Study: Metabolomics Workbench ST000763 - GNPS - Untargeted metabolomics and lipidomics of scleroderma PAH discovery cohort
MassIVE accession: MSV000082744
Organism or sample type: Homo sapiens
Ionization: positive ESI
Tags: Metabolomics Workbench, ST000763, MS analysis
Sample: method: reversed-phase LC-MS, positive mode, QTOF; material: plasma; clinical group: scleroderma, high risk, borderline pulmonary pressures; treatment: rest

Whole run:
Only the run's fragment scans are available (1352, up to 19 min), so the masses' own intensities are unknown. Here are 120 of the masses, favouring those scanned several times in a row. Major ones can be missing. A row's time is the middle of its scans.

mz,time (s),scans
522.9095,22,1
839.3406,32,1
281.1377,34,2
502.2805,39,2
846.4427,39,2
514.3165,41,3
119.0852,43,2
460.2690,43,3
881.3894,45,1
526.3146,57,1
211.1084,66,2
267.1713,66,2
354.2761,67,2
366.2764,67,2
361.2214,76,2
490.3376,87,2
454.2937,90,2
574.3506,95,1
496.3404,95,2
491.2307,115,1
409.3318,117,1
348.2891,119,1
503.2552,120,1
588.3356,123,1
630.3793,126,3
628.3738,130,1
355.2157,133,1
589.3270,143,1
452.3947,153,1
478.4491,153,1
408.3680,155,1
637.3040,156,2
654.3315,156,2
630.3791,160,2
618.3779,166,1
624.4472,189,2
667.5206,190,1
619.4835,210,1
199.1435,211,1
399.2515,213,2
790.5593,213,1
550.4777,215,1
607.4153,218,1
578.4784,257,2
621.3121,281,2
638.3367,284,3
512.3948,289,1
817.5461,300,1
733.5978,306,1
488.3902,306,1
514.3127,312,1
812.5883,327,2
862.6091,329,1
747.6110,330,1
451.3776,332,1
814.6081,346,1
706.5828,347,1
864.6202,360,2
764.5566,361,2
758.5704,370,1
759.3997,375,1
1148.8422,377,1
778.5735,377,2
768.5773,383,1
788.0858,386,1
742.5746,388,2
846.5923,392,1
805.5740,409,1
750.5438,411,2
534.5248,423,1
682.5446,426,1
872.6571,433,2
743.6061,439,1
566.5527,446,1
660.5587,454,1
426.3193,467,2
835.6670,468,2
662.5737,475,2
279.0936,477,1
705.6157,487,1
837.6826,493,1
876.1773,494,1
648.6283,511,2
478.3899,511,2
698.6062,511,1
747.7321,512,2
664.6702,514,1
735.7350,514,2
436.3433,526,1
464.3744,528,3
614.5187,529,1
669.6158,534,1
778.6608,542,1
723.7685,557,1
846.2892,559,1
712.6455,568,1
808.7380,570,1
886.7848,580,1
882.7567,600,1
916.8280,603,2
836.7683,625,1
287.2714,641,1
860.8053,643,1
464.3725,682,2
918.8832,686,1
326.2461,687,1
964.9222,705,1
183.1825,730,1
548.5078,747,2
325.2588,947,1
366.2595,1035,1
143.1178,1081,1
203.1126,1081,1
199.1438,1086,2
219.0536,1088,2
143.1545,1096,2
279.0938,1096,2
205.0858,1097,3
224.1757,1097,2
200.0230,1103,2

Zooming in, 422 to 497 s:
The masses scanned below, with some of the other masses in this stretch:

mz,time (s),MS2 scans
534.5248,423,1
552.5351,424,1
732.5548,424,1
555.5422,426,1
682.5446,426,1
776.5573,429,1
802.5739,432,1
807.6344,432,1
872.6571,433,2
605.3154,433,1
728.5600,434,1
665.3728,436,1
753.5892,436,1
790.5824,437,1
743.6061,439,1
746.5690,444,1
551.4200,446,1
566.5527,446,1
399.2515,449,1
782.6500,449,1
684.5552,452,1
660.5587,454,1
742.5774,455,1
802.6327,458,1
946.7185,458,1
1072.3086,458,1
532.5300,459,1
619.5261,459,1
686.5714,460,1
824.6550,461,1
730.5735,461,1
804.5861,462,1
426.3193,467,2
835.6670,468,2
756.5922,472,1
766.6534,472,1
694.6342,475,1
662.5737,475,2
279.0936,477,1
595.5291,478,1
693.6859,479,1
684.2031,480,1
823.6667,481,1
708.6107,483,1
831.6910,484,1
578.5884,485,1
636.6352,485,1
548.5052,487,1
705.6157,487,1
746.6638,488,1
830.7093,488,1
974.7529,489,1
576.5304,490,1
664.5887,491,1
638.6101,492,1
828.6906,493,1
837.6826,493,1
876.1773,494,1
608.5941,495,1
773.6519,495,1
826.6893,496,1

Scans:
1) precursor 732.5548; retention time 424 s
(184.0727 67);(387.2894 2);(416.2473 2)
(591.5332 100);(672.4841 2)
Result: Ion formula C40H79NO8P+; adduct and structure open. Likely class: Glycerophospholipids.
Annotated peaks: 591.5332 C38H71O4+; 184.0727 C5H15NO4P+

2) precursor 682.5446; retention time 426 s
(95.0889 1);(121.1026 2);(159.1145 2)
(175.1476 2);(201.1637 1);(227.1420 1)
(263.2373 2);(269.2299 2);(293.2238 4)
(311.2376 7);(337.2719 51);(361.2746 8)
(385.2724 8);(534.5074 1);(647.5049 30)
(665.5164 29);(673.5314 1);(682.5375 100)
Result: Tentative composition C43H72NO5+.
Annotated peaks: 682.5375 C43H72NO5+ precursor; 665.5164 C43H69O5+ loss of NH3; 647.5049 C43H67O4+ loss of H2O + NH3; 385.2724 C25H37O3+; 361.2746 C23H37O3+; 337.2719 C21H37O3+; 311.2376 C22H31O+

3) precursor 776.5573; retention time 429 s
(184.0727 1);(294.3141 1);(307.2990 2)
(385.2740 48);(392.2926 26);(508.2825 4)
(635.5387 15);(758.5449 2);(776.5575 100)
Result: A weak lead: PE O-40:7, C45H78NO7P, [M+H]+.
Annotated peaks: 776.5575 C45H79NO7P+ precursor; 758.5449 C45H77NO6P+ loss of H2O; 508.2825 C27H43NO6P+

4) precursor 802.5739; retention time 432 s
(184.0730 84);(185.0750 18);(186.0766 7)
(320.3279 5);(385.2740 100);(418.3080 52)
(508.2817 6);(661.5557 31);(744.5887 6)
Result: Ion formula C47H81NO7P+; adduct and structure open. Likely class: Glycerophospholipids.
Annotated peaks: 661.5557 C45H73O3+; 508.2817 C27H43NO6P+; 184.0730 C5H15NO4P+

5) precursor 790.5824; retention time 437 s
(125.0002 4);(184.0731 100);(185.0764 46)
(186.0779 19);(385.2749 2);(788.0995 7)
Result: Tentative composition C42H82N2O9P+. What was isolated is the M+1 isotope of that ion.

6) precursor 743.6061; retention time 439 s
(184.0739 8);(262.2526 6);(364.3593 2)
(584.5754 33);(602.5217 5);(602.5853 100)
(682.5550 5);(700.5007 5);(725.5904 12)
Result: Ion formula C42H84N2O6P+; adduct and structure open. Likely class: Organic phosphoric acids and derivatives.
Annotated peaks: 682.5550 C40H77NO5P+ loss of C2H7NO; 602.5853 C40H76NO2+; 584.5754 C40H74NO+; 262.2526 C18H32N+; 184.0739 C5H15NO4P+

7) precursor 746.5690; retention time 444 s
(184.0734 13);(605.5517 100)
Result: Ion formula C41H81NO8P+; adduct and structure open. Likely class: Glycerophospholipids.
Annotated peaks: 605.5517 C39H73O4+; 184.0734 C5H15NO4P+

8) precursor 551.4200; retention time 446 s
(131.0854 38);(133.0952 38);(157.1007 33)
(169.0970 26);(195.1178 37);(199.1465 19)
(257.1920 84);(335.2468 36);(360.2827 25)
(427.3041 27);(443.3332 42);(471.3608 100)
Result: Low-mass fragments fit 157.1007 C12H13+, 131.0854 C10H11+.

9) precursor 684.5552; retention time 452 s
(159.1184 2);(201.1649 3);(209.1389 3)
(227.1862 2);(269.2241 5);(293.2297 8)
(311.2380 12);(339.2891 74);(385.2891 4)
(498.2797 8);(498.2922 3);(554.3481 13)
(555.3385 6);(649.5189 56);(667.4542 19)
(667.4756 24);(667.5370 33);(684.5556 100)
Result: C43H74NO5+; most likely C43H70O5 as [M+NH4]+. No structure assigned. Likely class: Glycerolipids.
Annotated peaks: 684.5556 C43H74NO5+ precursor; 649.5189 C43H69O4+ loss of H2O + NH3; 339.2891 C21H39O3+; 311.2380 C22H31O+

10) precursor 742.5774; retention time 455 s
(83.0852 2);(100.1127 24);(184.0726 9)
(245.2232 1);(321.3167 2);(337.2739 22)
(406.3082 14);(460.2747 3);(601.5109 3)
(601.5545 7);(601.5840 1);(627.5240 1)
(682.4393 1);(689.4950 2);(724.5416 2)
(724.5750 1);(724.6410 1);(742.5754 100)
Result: Low-mass fragments fit 100.1127 C6H14N+, 83.0852 C6H11+.

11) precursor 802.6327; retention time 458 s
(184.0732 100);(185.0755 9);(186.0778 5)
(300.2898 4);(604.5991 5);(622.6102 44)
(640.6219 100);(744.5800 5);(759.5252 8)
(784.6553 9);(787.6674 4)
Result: [M+H]+ of PC 37:1, C45H88NO8P (rule-based lipid annotation). Only the total of carbons and double bonds is known.
Annotated peaks: 640.6219 C40H82NO4+; 622.6102 C40H80NO3+; 184.0732 C5H15NO4P+

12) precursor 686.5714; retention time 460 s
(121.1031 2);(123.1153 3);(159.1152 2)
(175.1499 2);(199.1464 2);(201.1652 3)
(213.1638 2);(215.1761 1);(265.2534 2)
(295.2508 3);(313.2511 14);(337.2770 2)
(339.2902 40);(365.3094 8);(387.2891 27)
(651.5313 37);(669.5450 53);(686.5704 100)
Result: C43H76NO5+; most likely C43H72O5 as [M+NH4]+. No structure assigned. Likely class: Glycerolipids.
Annotated peaks: 686.5704 C43H76NO5+ precursor; 669.5450 C43H73O5+ loss of NH3; 651.5313 C43H71O4+ loss of H2O + NH3; 387.2891 C25H39O3+; 365.3094 C26H39N+•; 339.2902 C21H39O3+; 313.2511 C22H33O+; 265.2534 C18H33O+; 201.1652 C15H21+

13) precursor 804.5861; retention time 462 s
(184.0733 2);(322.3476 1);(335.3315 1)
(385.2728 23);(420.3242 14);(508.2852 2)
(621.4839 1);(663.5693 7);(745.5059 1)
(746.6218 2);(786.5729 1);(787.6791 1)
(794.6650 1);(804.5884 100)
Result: Ion formula C47H83NO7P+; adduct and structure open. Likely class: Glycerophospholipids.
Annotated peaks: 804.5884 C47H83NO7P+ precursor; 621.4839 C34H70O7P+; 508.2852 C27H43NO6P+; 335.3315 C23H43O+; 322.3476 C22H44N+; 184.0733 C5H15NO4P+

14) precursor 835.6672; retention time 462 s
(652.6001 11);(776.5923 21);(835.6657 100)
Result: Lipid SM 42:2;O2 (C47H93N2O6P, [M+Na]+); chains and positions are not fixed.
Annotated peaks: 835.6657 C47H93N2NaO6P+ precursor; 776.5923 C44H84NNaO6P+ loss of C3H9N

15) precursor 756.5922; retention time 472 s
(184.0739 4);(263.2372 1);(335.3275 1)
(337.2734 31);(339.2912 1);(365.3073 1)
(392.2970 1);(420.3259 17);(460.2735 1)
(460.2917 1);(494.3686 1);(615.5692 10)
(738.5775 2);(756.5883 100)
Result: Ion formula C43H83NO7P+; adduct and structure open. Likely class: Glycerophospholipids.
Annotated peaks: 756.5883 C43H83NO7P+ precursor; 738.5775 C43H81NO6P+ loss of H2O; 615.5692 C41H75O3+; 420.3259 C22H47NO4P+; 392.2970 C27H38NO+; 337.2734 C21H37O3+; 184.0739 C5H15NO4P+

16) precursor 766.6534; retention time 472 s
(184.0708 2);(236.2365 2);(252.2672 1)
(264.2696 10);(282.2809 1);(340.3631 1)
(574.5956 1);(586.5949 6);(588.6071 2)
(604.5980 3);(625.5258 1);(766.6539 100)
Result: Ion formula C46H88NO7+; adduct and structure open.
Annotated peaks: 766.6539 C46H88NO7+ precursor; 604.5980 C44H76+•; 588.6071 C40H78NO+; 586.5949 C40H76NO+; 574.5956 C39H76NO+; 282.2809 C18H36NO+; 264.2696 C18H34N+; 252.2672 C17H34N+; 236.2365 C16H30N+

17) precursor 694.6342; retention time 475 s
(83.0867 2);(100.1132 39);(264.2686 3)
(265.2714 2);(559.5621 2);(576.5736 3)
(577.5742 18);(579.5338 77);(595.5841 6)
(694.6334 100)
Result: Tentative composition C43H84NO5+.
Annotated peaks: 694.6334 C43H84NO5+ precursor; 595.5841 C42H75O+; 579.5338 C37H71O4+; 577.5742 C42H73+; 100.1132 C6H14N+

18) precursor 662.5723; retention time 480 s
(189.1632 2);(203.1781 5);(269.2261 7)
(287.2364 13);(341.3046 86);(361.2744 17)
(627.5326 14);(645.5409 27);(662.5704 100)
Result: The fragments point to diacylglycerol: DG 18:0_20:4, C41H72O5, [M+NH4]+.
Annotated peaks: 662.5704 C41H76NO5+ precursor; 627.5326 C41H71O4+ loss of H2O + NH3; 361.2744 C23H37O3+; 341.3046 C21H41O3+; 287.2364 C20H31O+; 269.2261 C20H29+

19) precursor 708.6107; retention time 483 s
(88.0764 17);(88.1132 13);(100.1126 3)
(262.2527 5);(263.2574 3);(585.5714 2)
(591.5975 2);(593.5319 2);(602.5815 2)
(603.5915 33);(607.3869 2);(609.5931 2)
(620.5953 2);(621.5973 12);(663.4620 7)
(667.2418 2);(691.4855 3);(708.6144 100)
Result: Low-mass fragments fit 100.1126 C6H14N+, 88.1132 C5H14N+, 88.0764 C4H10NO+.

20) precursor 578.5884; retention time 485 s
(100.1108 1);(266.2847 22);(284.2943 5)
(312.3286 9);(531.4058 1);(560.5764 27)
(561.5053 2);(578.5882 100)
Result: Ion formula C38H76NO2+; adduct and structure open.
Annotated peaks: 578.5882 C38H76NO2+ precursor; 560.5764 C38H74NO+ loss of H2O; 312.3286 C20H42NO+; 284.2943 C18H38NO+; 266.2847 C18H36N+

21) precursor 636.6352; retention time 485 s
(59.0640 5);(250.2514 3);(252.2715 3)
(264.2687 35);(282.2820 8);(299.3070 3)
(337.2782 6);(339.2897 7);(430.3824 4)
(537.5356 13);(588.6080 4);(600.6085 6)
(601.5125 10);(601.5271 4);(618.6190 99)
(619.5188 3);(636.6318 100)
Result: C41H82NO3+; most likely C41H81NO3 as [M+H]+. No structure assigned. Likely class: Sphingolipids.
Annotated peaks: 636.6318 C41H82NO3+ precursor; 618.6190 C41H80NO2+ loss of H2O; 600.6085 C41H78NO+ loss of 2 H2O; 588.6080 C40H78NO+ loss of CH4O2; 339.2897 C21H39O3+; 264.2687 C18H34N+

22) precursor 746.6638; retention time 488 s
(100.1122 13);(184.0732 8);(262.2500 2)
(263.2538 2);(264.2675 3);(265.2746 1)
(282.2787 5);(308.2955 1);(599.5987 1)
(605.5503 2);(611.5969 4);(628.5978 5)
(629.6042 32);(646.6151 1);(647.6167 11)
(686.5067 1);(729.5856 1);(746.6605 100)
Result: Formula candidates: C47H88NO5+ 0.56. Assuming C47H88NO5+: fragment formulas: 647.6167 C46H79O+, 611.5969 C39H79O4+, 605.5503 C39H73O4+, 599.5987 C38H79O4+, 282.2787 C18H36NO+, 264.2675 C18H34N+.

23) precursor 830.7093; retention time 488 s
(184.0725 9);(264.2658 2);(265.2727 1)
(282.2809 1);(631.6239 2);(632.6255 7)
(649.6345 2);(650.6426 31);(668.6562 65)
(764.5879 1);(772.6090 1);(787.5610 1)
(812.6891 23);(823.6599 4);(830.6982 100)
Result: C48H96NO9+; most likely C48H95NO9 as [M+H]+. No structure assigned. Likely class: Sphingolipids.
Annotated peaks: 668.6562 C42H86NO4+; 650.6426 C42H84NO3+; 632.6255 C46H80+•

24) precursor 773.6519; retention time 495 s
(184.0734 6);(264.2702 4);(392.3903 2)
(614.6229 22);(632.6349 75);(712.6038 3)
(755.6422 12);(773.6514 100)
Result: Ion formula C44H90N2O6P+; adduct and structure open. Likely class: Organic phosphoric acids and derivatives.
Annotated peaks: 773.6514 C44H90N2O6P+ precursor; 755.6422 C44H88N2O5P+ loss of H2O; 712.6038 C42H83NO5P+ loss of C2H7NO; 632.6349 C42H82NO2+; 614.6229 C42H80NO+; 264.2702 C18H34N+; 184.0734 C5H15NO4P+

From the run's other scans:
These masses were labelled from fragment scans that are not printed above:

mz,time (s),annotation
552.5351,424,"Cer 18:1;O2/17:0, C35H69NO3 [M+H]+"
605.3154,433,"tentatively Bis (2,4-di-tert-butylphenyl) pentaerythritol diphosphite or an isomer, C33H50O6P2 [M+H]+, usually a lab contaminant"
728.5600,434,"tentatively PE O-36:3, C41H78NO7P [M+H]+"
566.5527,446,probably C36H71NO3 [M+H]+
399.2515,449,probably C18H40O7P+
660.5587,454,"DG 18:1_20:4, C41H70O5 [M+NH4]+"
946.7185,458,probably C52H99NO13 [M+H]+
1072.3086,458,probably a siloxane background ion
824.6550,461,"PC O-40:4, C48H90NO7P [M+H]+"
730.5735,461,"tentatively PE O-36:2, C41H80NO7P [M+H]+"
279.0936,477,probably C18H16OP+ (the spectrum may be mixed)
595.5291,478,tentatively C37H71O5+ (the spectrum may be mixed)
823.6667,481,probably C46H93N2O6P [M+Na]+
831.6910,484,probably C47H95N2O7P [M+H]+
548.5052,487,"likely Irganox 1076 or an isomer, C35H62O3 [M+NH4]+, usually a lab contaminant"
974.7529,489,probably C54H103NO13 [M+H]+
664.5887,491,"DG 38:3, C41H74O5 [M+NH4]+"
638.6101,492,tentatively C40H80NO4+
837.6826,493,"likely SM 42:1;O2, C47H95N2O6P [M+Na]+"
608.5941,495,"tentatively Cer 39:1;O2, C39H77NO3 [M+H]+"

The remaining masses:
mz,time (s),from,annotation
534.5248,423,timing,probably [M+H-H2O]+ of the molecule that gives 552.5351 (Cer 18:1;O2/17:0)
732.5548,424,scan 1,C40H79NO8P+
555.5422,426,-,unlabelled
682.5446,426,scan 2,tentatively C43H72NO5+
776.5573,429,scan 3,"tentatively PE O-40:7, C45H78NO7P [M+H]+"
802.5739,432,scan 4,C47H81NO7P+
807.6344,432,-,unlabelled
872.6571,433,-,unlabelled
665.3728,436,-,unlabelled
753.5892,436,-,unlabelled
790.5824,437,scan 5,perhaps an isotope peak of C42H82N2O9P+
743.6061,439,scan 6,C42H84N2O6P+
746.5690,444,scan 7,C41H81NO8P+
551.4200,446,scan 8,unlabelled
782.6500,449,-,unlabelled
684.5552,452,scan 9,probably C43H70O5 [M+NH4]+
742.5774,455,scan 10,unlabelled
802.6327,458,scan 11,"PC 37:1, C45H88NO8P [M+H]+"
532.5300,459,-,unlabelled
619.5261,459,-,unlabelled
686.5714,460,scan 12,probably C43H72O5 [M+NH4]+
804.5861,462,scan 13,C47H83NO7P+
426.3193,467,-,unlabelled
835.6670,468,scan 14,"SM 42:2;O2, C47H93N2O6P [M+Na]+"
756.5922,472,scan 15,C43H83NO7P+
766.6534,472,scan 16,C46H88NO7+
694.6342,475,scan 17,tentatively C43H84NO5+
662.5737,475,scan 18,"DG 18:0_20:4, C41H72O5 [M+NH4]+"
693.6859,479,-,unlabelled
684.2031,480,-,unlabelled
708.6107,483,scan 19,unlabelled
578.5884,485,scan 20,C38H76NO2+
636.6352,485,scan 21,probably C41H81NO3 [M+H]+
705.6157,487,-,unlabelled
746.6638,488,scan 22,unlabelled
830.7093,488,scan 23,probably C48H95NO9 [M+H]+
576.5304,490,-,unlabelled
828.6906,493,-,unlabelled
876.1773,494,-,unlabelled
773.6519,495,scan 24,C44H90N2O6P+
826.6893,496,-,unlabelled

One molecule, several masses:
- At 424 s, 2 masses probably come from one molecule, Cer 18:1;O2/17:0 (C35H69NO3): 552.5351 [M+H]+ and 534.5248 [M+H-H2O]+.